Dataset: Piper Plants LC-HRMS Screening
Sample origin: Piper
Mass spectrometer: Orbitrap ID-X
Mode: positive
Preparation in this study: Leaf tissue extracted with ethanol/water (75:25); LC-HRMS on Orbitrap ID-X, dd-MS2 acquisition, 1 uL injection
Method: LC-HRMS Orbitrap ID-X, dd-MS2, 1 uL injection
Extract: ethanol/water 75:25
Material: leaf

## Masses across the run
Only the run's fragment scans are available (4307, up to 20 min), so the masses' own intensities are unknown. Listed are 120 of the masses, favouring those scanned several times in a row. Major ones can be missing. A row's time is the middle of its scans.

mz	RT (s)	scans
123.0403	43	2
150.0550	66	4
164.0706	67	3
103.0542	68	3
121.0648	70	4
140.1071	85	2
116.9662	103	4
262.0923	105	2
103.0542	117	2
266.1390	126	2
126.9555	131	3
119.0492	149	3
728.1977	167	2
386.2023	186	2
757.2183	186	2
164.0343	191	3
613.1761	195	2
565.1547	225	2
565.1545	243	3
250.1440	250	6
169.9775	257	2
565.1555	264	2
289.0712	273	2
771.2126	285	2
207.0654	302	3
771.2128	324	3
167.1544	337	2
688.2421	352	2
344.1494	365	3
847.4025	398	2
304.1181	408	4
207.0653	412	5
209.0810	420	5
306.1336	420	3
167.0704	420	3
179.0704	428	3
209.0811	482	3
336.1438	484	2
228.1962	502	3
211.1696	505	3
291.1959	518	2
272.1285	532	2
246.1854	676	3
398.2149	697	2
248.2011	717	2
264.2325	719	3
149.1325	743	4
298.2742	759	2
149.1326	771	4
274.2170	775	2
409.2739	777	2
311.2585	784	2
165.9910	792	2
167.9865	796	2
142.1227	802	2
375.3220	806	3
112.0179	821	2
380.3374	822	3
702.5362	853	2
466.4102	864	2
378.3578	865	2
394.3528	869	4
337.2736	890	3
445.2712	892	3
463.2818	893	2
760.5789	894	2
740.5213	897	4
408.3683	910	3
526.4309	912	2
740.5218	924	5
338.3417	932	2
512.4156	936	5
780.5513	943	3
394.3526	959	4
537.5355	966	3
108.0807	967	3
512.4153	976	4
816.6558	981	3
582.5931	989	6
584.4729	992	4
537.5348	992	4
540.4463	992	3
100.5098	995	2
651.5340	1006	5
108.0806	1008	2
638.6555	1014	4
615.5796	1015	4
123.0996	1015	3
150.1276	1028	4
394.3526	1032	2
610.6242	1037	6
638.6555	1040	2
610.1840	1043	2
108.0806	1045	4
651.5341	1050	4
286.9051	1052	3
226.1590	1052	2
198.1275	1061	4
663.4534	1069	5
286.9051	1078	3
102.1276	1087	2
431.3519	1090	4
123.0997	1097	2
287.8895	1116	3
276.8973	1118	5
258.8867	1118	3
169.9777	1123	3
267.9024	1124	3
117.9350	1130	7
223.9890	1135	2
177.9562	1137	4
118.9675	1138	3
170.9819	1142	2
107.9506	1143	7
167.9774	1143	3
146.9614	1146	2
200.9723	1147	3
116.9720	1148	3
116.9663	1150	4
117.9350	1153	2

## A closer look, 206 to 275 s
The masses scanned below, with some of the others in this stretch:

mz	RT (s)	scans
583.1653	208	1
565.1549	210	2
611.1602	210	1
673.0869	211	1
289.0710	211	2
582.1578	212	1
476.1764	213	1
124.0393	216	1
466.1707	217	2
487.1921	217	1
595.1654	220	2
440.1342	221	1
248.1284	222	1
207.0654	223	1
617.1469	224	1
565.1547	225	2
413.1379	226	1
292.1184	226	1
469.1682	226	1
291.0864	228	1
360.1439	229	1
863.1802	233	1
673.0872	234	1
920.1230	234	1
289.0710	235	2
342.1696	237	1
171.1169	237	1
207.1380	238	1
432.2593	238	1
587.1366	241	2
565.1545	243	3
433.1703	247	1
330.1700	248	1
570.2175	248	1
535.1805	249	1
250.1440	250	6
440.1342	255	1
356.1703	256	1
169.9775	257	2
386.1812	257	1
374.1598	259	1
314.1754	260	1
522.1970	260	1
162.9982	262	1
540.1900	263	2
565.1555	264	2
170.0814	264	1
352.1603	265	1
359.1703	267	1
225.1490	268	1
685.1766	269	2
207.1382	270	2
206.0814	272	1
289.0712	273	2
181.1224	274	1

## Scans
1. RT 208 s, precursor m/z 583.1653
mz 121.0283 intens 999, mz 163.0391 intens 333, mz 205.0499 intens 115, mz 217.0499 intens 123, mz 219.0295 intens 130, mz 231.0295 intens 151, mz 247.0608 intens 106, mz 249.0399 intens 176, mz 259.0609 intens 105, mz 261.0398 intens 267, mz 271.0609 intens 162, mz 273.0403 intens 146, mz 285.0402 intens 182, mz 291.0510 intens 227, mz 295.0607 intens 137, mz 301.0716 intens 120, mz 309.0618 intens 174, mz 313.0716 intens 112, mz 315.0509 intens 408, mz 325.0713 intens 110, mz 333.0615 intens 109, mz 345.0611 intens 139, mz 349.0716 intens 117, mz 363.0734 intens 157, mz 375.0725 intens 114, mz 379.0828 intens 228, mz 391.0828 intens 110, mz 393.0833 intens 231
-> Likely formula C26H30O15 ([M+H]+, ion C26H31O15+).

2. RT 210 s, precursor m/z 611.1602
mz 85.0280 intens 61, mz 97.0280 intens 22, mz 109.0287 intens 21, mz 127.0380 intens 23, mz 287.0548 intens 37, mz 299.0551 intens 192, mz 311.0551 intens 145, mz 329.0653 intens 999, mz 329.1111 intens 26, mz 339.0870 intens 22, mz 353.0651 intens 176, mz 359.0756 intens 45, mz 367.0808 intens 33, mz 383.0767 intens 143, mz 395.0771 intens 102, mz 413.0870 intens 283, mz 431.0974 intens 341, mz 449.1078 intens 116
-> The ion is C27H31O16+. Class: Flavonoids.
Peak formulas, by exact mass:
449.1078 = C21H21O11+ loss of C6H10O5
431.0974 = C21H19O10+ loss of C6H12O6
413.0870 = C21H17O9+ loss of C6H14O7
383.0767 = C20H15O8+
359.0756 = C18H15O8+
353.0651 = C19H13O7+
329.0653 = C17H13O7+
311.0551 = C17H11O6+
299.0551 = C16H11O6+
85.0280 = C4H5O2+

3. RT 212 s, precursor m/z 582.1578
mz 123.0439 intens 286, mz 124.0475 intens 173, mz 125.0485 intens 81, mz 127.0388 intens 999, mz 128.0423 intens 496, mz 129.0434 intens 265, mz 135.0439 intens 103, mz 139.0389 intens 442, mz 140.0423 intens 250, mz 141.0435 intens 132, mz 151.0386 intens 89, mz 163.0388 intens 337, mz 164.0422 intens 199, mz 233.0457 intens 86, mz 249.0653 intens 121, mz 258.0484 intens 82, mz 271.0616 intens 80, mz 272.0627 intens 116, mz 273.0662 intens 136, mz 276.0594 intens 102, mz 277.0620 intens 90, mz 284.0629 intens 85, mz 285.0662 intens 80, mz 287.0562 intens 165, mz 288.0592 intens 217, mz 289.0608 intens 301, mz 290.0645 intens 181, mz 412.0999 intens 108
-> Fragments with one fitting formula: 139.0389 C7H7O3+, 127.0388 C6H7O3+, 123.0439 C7H7O2+.

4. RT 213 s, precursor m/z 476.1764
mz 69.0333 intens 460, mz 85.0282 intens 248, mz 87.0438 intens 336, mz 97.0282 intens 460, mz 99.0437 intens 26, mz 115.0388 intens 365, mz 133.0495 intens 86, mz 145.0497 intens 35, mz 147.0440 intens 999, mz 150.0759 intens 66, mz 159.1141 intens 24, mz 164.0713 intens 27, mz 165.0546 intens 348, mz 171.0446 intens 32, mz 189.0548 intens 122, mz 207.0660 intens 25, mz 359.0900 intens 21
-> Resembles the [M+NH4]+ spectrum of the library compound (O=C(O)CCc1cc2ccoc2cc1OC1OC(COC2OCC(O)(CO)C2O)C(O)C(O)C1O, m/z 518.1868); the precursor differs by -C2H2O. So [M+NH4]+ of C20H26O12. The link is tentative.
Peak formulas, by exact mass:
189.0548 = C11H9O3+
171.0446 = C11H7O2+
165.0546 = C9H9O3+
150.0759 = C5H12NO4+
147.0440 = C9H7O2+
145.0497 = C6H9O4+
133.0495 = C5H9O4+
115.0388 = C5H7O3+
97.0282 = C5H5O2+
87.0438 = C4H7O2+
85.0282 = C4H5O2+
69.0333 = C4H5O+

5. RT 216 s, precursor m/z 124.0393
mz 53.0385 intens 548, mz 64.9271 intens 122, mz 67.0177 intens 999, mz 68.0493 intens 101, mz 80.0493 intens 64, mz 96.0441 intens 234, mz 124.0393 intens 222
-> The ion is C6H6NO2+.
Peak formulas, by exact mass:
124.0393 = C6H6NO2+ (precursor)
96.0441 = C5H6NO+ loss of CO
80.0493 = C5H6N+ loss of CO2
68.0493 = C4H6N+ loss of C2O2
67.0177 = C4H3O+ loss of C2H3NO
53.0385 = C4H5+ loss of C2HNO2

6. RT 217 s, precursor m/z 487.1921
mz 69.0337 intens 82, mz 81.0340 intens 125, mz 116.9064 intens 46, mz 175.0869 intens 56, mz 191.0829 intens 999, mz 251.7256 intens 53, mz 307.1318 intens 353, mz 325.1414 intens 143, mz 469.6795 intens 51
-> The ion is C21H31N2O11+.

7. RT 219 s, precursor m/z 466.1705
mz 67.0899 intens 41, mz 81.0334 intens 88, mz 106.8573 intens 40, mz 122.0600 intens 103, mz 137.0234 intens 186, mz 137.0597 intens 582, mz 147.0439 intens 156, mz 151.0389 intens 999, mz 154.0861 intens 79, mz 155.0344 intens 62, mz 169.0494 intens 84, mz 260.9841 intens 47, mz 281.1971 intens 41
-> Likely formula C22H27NO10 ([M+H]+, ion C22H28NO10+). Class: Tannins.
Peak formulas, by exact mass:
169.0494 = C8H9O4+
155.0344 = C7H7O4+
154.0861 = C8H12NO2+
151.0389 = C8H7O3+
147.0439 = C9H7O2+
137.0597 = C8H9O2+
137.0234 = C7H5O3+
122.0600 = C7H8NO+
81.0334 = C5H5O+

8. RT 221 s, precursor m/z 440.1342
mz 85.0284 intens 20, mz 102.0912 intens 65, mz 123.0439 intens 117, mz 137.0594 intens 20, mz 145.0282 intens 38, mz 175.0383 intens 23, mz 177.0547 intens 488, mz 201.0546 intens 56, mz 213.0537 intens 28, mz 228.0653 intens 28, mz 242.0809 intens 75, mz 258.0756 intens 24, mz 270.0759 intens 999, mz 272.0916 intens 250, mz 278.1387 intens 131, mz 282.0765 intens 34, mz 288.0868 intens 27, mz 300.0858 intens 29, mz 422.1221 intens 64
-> Precursor ion composition C23H22NO8+; no structure assigned.
Peak formulas, by exact mass:
422.1221 = C23H20NO7+ loss of H2O
272.0916 = C15H14NO4+ loss of C8H8O4
270.0759 = C15H12NO4+ loss of C8H10O4
242.0809 = C14H12NO3+ loss of C9H10O5
201.0546 = C12H9O3+
177.0547 = C10H9O3+
123.0439 = C7H7O2+
102.0912 = C5H12NO+

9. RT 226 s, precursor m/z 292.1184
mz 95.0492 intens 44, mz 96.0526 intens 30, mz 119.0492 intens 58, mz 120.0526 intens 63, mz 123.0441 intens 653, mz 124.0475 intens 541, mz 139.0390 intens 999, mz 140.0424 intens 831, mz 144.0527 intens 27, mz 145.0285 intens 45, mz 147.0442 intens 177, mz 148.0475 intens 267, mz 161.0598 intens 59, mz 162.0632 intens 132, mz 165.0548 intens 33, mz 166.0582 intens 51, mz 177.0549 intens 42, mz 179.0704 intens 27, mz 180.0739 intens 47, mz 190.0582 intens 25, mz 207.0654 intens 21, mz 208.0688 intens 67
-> Likely formula C15H14O5 ([M+NH4]+, ion C15H18NO5+).
Peak formulas, by exact mass:
177.0549 = C10H9O3+ loss of C5H9NO2
161.0598 = C10H9O2+ loss of C5H9NO3
147.0442 = C9H7O2+ loss of C6H11NO3
145.0285 = C9H5O2+ loss of C6H13NO3
139.0390 = C7H7O3+ loss of C8H11NO2
123.0441 = C7H7O2+ loss of C8H11NO3
119.0492 = C8H7O+ loss of C7H11NO4
95.0492 = C6H7O+ loss of C9H11NO4

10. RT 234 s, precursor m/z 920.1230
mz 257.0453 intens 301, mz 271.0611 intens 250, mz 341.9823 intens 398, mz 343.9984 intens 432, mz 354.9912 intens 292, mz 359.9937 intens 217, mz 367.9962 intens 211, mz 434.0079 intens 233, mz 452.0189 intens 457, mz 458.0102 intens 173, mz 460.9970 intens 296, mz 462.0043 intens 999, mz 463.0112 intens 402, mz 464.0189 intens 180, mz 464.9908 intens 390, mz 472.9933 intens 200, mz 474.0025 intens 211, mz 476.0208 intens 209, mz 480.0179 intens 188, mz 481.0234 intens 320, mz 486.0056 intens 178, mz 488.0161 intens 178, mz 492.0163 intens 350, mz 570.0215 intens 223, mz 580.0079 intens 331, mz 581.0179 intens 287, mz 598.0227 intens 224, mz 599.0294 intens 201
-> No annotation.

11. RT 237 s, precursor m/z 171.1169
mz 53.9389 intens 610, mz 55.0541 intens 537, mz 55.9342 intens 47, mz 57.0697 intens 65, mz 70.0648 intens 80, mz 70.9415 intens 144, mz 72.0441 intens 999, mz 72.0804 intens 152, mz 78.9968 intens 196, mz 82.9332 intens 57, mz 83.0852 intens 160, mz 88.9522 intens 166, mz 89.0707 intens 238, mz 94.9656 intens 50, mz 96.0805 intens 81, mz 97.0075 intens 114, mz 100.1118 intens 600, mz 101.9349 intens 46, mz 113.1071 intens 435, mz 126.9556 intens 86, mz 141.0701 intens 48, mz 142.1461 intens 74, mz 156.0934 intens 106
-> The ion is C13H15+. Another ion of the same compound would help confirm this. Some main peaks are unassigned, so the spectrum may be mixed.

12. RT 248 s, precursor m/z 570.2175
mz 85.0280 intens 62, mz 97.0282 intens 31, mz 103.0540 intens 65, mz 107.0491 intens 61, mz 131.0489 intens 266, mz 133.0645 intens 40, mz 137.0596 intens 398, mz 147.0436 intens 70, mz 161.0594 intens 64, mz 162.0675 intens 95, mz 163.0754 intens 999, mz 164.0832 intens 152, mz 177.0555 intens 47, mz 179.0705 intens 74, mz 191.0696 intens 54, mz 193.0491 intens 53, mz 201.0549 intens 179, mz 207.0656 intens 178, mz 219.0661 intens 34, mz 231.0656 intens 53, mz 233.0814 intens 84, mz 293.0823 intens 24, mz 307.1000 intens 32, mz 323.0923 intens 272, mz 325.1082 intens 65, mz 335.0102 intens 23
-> Likely formula C26H32O13 ([M+NH4]+, ion C26H36NO13+).
Peak formulas, by exact mass:
233.0814 = C13H13O4+
231.0656 = C13H11O4+
207.0656 = C11H11O4+
201.0549 = C12H9O3+
193.0491 = C10H9O4+
191.0696 = C11H11O3+
179.0705 = C10H11O3+
164.0832 = C10H12O2+•
163.0754 = C10H11O2+
161.0594 = C10H9O2+
147.0436 = C9H7O2+
137.0596 = C8H9O2+
131.0489 = C9H7O+
107.0491 = C7H7O+
103.0540 = C8H7+
85.0280 = C4H5O2+

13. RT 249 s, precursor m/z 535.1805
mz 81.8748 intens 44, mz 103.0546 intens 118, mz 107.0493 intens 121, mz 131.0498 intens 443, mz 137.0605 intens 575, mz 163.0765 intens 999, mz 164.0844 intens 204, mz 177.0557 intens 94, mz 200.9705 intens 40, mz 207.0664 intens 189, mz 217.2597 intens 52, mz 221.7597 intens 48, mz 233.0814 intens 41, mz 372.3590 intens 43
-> Comes out with scan 12, and the two masses fit one molecule, C26H32O13, as [M+NH4]+ there and [M+H-H2O]+ here. From this scan alone: Fragments with one fitting formula: 107.0493 C7H7O+, 103.0546 C8H7+.

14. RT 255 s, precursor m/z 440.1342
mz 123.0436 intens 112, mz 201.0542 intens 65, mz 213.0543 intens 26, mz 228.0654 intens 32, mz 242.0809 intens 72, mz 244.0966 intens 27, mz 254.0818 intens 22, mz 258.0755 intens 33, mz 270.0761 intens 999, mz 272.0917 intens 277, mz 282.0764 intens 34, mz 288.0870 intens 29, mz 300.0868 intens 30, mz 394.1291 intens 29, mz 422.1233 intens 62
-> The ion is C23H22NO8+.
Peak formulas, by exact mass:
422.1233 = C23H20NO7+ loss of H2O
272.0917 = C15H14NO4+ loss of C8H8O4
270.0761 = C15H12NO4+ loss of C8H10O4
242.0809 = C14H12NO3+ loss of C9H10O5
201.0542 = C12H9O3+
123.0436 = C7H7O2+

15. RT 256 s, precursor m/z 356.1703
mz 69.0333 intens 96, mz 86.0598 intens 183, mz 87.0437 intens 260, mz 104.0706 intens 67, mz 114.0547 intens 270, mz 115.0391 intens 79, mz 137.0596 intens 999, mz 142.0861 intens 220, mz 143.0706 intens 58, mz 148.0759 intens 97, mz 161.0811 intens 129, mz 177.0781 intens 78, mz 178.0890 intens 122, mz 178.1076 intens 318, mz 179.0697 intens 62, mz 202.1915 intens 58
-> The ion is C17H26NO7+.
Peak formulas, by exact mass:
179.0697 = C10H11O3+ loss of C7H15NO4
178.1076 = C7H16NO4+ loss of C10H10O3
161.0811 = C7H13O4+ loss of C10H13NO3
148.0759 = C9H10NO+
143.0706 = C7H11O3+
142.0861 = C7H12NO2+
137.0596 = C8H9O2+
115.0391 = C5H7O3+
114.0547 = C5H8NO2+
104.0706 = C4H10NO2+
87.0437 = C4H7O2+
86.0598 = C4H8NO+
69.0333 = C4H5O+

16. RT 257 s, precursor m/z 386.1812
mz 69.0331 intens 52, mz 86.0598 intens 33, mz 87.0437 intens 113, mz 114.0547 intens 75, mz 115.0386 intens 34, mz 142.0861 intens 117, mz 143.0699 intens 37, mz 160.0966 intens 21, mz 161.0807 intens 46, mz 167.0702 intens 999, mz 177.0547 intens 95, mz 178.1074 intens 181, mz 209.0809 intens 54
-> The ion is C18H28NO8+. Class: Phenols.
Peak formulas, by exact mass:
209.0809 = C11H13O4+ loss of C7H15NO4
178.1074 = C7H16NO4+
177.0547 = C10H9O3+
167.0702 = C9H11O3+
161.0807 = C7H13O4+
142.0861 = C7H12NO2+
114.0547 = C5H8NO2+
87.0437 = C4H7O2+
69.0331 = C4H5O+

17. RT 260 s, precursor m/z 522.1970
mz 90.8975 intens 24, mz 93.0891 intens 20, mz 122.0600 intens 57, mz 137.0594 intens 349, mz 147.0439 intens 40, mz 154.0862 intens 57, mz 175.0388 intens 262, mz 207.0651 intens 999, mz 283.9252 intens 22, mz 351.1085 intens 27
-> The ion is C25H32NO11+.
Peak formulas, by exact mass:
207.0651 = C11H11O4+
175.0388 = C10H7O3+
154.0862 = C8H12NO2+
147.0439 = C9H7O2+
137.0594 = C8H9O2+
122.0600 = C7H8NO+

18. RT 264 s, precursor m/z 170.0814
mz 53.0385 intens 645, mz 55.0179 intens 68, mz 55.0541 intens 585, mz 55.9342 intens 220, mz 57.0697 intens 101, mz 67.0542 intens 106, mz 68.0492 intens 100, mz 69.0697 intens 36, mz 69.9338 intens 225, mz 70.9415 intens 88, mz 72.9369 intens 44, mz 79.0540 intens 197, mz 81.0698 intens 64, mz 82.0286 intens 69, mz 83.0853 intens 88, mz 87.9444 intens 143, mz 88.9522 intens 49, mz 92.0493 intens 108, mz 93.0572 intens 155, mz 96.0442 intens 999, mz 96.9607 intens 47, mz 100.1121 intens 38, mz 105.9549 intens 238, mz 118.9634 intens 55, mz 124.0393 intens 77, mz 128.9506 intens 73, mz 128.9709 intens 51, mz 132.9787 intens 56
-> Likely formula C8H11NO3 ([M+H]+, ion C8H12NO3+).
Peak formulas, by exact mass:
124.0393 = C6H6NO2+ loss of C2H6O
96.0442 = C5H6NO+ loss of C3H6O2
93.0572 = C6H7N+•
92.0493 = C6H6N+ loss of C2H6O3
83.0853 = C6H11+ loss of C2HNO3
82.0286 = C4H4NO+ loss of C4H8O2
81.0698 = C6H9+ loss of C2H3NO3
79.0540 = C6H7+ loss of C2H5NO3
68.0492 = C4H6N+ loss of C4H6O3
67.0542 = C5H7+ loss of C3H5NO3
57.0697 = C4H9+ loss of C4H3NO3
55.0541 = C4H7+ loss of C4H5NO3
55.0179 = C3H3O+ loss of C5H9NO2
53.0385 = C4H5+ loss of C4H7NO3

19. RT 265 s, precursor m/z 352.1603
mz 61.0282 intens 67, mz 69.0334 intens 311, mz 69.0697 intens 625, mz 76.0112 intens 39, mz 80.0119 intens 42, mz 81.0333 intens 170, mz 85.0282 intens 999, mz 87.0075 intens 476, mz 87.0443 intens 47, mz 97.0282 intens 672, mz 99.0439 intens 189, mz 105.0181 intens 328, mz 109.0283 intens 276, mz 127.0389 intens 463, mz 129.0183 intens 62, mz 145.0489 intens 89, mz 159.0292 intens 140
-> The ion is C14H26NO9+.
Peak formulas, by exact mass:
159.0292 = C6H7O5+ loss of C8H19NO4
145.0489 = C6H9O4+
129.0183 = C5H5O4+
127.0389 = C6H7O3+
109.0283 = C6H5O2+
105.0181 = C3H5O4+
99.0439 = C5H7O2+
97.0282 = C5H5O2+
87.0443 = C4H7O2+
87.0075 = C3H3O3+
85.0282 = C4H5O2+
81.0333 = C5H5O+
69.0697 = C5H9+
69.0334 = C4H5O+
61.0282 = C2H5O2+

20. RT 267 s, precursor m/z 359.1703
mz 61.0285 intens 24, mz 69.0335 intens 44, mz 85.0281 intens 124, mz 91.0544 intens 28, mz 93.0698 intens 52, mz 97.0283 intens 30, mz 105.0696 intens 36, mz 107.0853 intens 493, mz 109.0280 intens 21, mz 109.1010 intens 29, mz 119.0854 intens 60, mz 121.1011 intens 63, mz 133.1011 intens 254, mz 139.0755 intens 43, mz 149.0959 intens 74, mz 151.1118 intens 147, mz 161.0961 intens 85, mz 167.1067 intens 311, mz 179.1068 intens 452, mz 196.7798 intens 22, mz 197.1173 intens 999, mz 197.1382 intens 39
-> Likely formula C17H26O8 ([M+H]+, ion C17H27O8+).
Peak formulas, by exact mass:
197.1173 = C11H17O3+ loss of C6H10O5
179.1068 = C11H15O2+ loss of C6H12O6
167.1067 = C10H15O2+ loss of C7H12O6
161.0961 = C11H13O+ loss of C6H14O7
151.1118 = C10H15O+
149.0959 = C10H13O+
139.0755 = C8H11O2+
133.1011 = C10H13+
121.1011 = C9H13+
119.0854 = C9H11+
107.0853 = C8H11+
93.0698 = C7H9+
85.0281 = C4H5O2+
69.0335 = C4H5O+

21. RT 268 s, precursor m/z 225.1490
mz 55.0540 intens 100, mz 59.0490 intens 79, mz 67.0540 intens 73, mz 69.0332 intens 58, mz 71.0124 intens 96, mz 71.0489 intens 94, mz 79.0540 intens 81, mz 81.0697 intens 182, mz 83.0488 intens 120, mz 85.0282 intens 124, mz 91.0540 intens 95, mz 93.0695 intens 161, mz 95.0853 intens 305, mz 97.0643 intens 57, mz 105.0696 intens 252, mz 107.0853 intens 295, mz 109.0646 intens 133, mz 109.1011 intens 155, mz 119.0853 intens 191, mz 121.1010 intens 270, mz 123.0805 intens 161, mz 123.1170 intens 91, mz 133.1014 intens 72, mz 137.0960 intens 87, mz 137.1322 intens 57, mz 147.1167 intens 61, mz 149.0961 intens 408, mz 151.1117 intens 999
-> Likely formula C13H20O3 ([M+H]+, ion C13H21O3+).
Peak formulas, by exact mass:
151.1117 = C10H15O+ loss of C3H6O2
149.0961 = C10H13O+ loss of C3H8O2
147.1167 = C11H15+ loss of C2H6O3
137.1322 = C10H17+ loss of C3H4O3
137.0960 = C9H13O+ loss of C4H8O2
133.1014 = C10H13+ loss of C3H8O3
123.1170 = C9H15+ loss of C4H6O3
123.0805 = C8H11O+ loss of C5H10O2
121.1010 = C9H13+ loss of C4H8O3
119.0853 = C9H11+ loss of C4H10O3
109.1011 = C8H13+ loss of C5H8O3
109.0646 = C7H9O+ loss of C6H12O2
107.0853 = C8H11+ loss of C5H10O3
105.0696 = C8H9+ loss of C5H12O3
97.0643 = C6H9O+ loss of C7H12O2
95.0853 = C7H11+ loss of C6H10O3
93.0695 = C7H9+ loss of C6H12O3
91.0540 = C7H7+ loss of C6H14O3
85.0282 = C4H5O2+ loss of C9H16O
83.0488 = C5H7O+ loss of C8H14O2
81.0697 = C6H9+ loss of C7H12O3
79.0540 = C6H7+ loss of C7H14O3
71.0489 = C4H7O+ loss of C9H14O2
71.0124 = C3H3O2+ loss of C10H18O
69.0332 = C4H5O+ loss of C9H16O2
67.0540 = C5H7+ loss of C8H14O3
59.0490 = C3H7O+ loss of C10H14O2
55.0540 = C4H7+ loss of C9H14O3

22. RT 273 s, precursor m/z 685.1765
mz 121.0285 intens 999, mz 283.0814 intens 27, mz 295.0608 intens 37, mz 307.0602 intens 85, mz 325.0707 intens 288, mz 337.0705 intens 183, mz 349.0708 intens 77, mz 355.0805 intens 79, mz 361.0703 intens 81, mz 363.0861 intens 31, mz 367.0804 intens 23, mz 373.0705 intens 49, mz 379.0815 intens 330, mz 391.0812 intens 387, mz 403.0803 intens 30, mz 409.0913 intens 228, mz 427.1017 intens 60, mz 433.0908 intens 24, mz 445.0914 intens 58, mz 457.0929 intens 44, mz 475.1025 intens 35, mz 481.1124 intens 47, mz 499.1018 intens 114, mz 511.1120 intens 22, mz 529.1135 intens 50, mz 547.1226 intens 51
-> Likely formula C33H32O16 ([M+H]+, ion C33H33O16+). Class: Flavonoids.
Peak formulas, by exact mass:
547.1226 = C29H23O11+ loss of C4H10O5
481.1124 = C25H21O10+
445.0914 = C25H17O8+
427.1017 = C22H19O9+
409.0913 = C22H17O8+
391.0812 = C22H15O7+
379.0815 = C21H15O7+
373.0705 = C22H13O6+
361.0703 = C21H13O6+
355.0805 = C19H15O7+
349.0708 = C20H13O6+
337.0705 = C19H13O6+
325.0707 = C18H13O6+
307.0602 = C18H11O5+
121.0285 = C7H5O2+
Structure candidates for C33H32O16 [M+H]+, most likely first:
O=C(OC1C(c2c(O)c(C3OCC(O)C(O)C3O)c(O)c3c(=O)cc(-c4ccc(O)cc4)oc23)OC(CO)C(O)C1O)c1ccc(O)cc1 (in silico) 8%
O=C(OC1C(c2c(O)c(C3OCC(O)C(O)C3O)c3oc(-c4ccc(O)cc4)cc(=O)c3c2O)OC(CO)C(O)C1O)c1ccc(O)cc1 (in silico) 4%
other 88%

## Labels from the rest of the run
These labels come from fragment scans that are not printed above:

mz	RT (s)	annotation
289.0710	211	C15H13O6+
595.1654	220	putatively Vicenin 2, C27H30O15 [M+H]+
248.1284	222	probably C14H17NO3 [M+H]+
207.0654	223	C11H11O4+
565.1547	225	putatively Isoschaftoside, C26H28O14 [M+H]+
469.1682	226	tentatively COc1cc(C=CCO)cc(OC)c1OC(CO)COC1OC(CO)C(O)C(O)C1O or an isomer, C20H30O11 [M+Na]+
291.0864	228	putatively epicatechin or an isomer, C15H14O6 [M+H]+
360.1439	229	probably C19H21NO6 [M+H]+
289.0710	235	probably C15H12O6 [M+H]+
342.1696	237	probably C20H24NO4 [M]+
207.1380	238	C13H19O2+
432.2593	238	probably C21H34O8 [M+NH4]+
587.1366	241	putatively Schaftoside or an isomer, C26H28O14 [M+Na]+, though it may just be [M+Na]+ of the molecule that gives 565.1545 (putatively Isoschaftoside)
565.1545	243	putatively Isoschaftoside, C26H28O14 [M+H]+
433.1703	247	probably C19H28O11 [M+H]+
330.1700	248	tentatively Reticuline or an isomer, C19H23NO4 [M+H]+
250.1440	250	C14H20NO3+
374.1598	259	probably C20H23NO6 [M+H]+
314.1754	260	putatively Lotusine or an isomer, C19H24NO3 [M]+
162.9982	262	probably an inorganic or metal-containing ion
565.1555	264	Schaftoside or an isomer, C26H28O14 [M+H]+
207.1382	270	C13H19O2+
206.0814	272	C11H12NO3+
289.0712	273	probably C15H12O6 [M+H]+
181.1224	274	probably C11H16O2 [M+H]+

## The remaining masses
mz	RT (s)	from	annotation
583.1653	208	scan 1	probably C26H30O15 [M+H]+
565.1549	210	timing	probably [M+H-H2O]+ of the molecule that gives 583.1653 (C26H30O15)
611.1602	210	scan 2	C27H31O16+
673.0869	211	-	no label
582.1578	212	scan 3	no label
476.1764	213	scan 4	probably C20H26O12 [M+NH4]+
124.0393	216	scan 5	C6H6NO2+
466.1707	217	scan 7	probably C22H27NO10 [M+H]+
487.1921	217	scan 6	probably C21H31N2O11+
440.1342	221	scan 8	C23H22NO8+
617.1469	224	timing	probably [M+Na]+ of the molecule that gives 595.1654 (putatively Vicenin 2)
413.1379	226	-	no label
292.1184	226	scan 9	probably C15H14O5 [M+NH4]+
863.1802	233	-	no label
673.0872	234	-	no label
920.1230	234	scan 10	no label
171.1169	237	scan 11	probably C13H15+ (the spectrum may be mixed)
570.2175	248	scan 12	probably C26H32O13 [M+NH4]+
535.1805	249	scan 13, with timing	probably [M+H-H2O]+ of the molecule that gives 570.2175 (C26H32O13)
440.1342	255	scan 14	C23H22NO8+
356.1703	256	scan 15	C17H26NO7+
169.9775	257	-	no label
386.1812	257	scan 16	C18H28NO8+
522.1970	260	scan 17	C25H32NO11+
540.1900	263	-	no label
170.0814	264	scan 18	probably C8H11NO3 [M+H]+
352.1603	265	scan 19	C14H26NO9+
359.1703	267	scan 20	probably C17H26O8 [M+H]+
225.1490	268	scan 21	probably C13H20O3 [M+H]+
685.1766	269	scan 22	probably C33H32O16 [M+H]+

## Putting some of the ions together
- At 208 s, 2 masses probably come from one molecule, C26H30O15: 583.1653 [M+H]+ and 565.1549 [M+H-H2O]+.
- At 220 s, 2 masses probably come from one molecule, putatively Vicenin 2 (C27H30O15): 595.1654 [M+H]+ and 617.1469 [M+Na]+.
- At 248 s, 2 masses probably come from one molecule, C26H32O13: 570.2175 [M+NH4]+ and 535.1805 [M+H-H2O]+.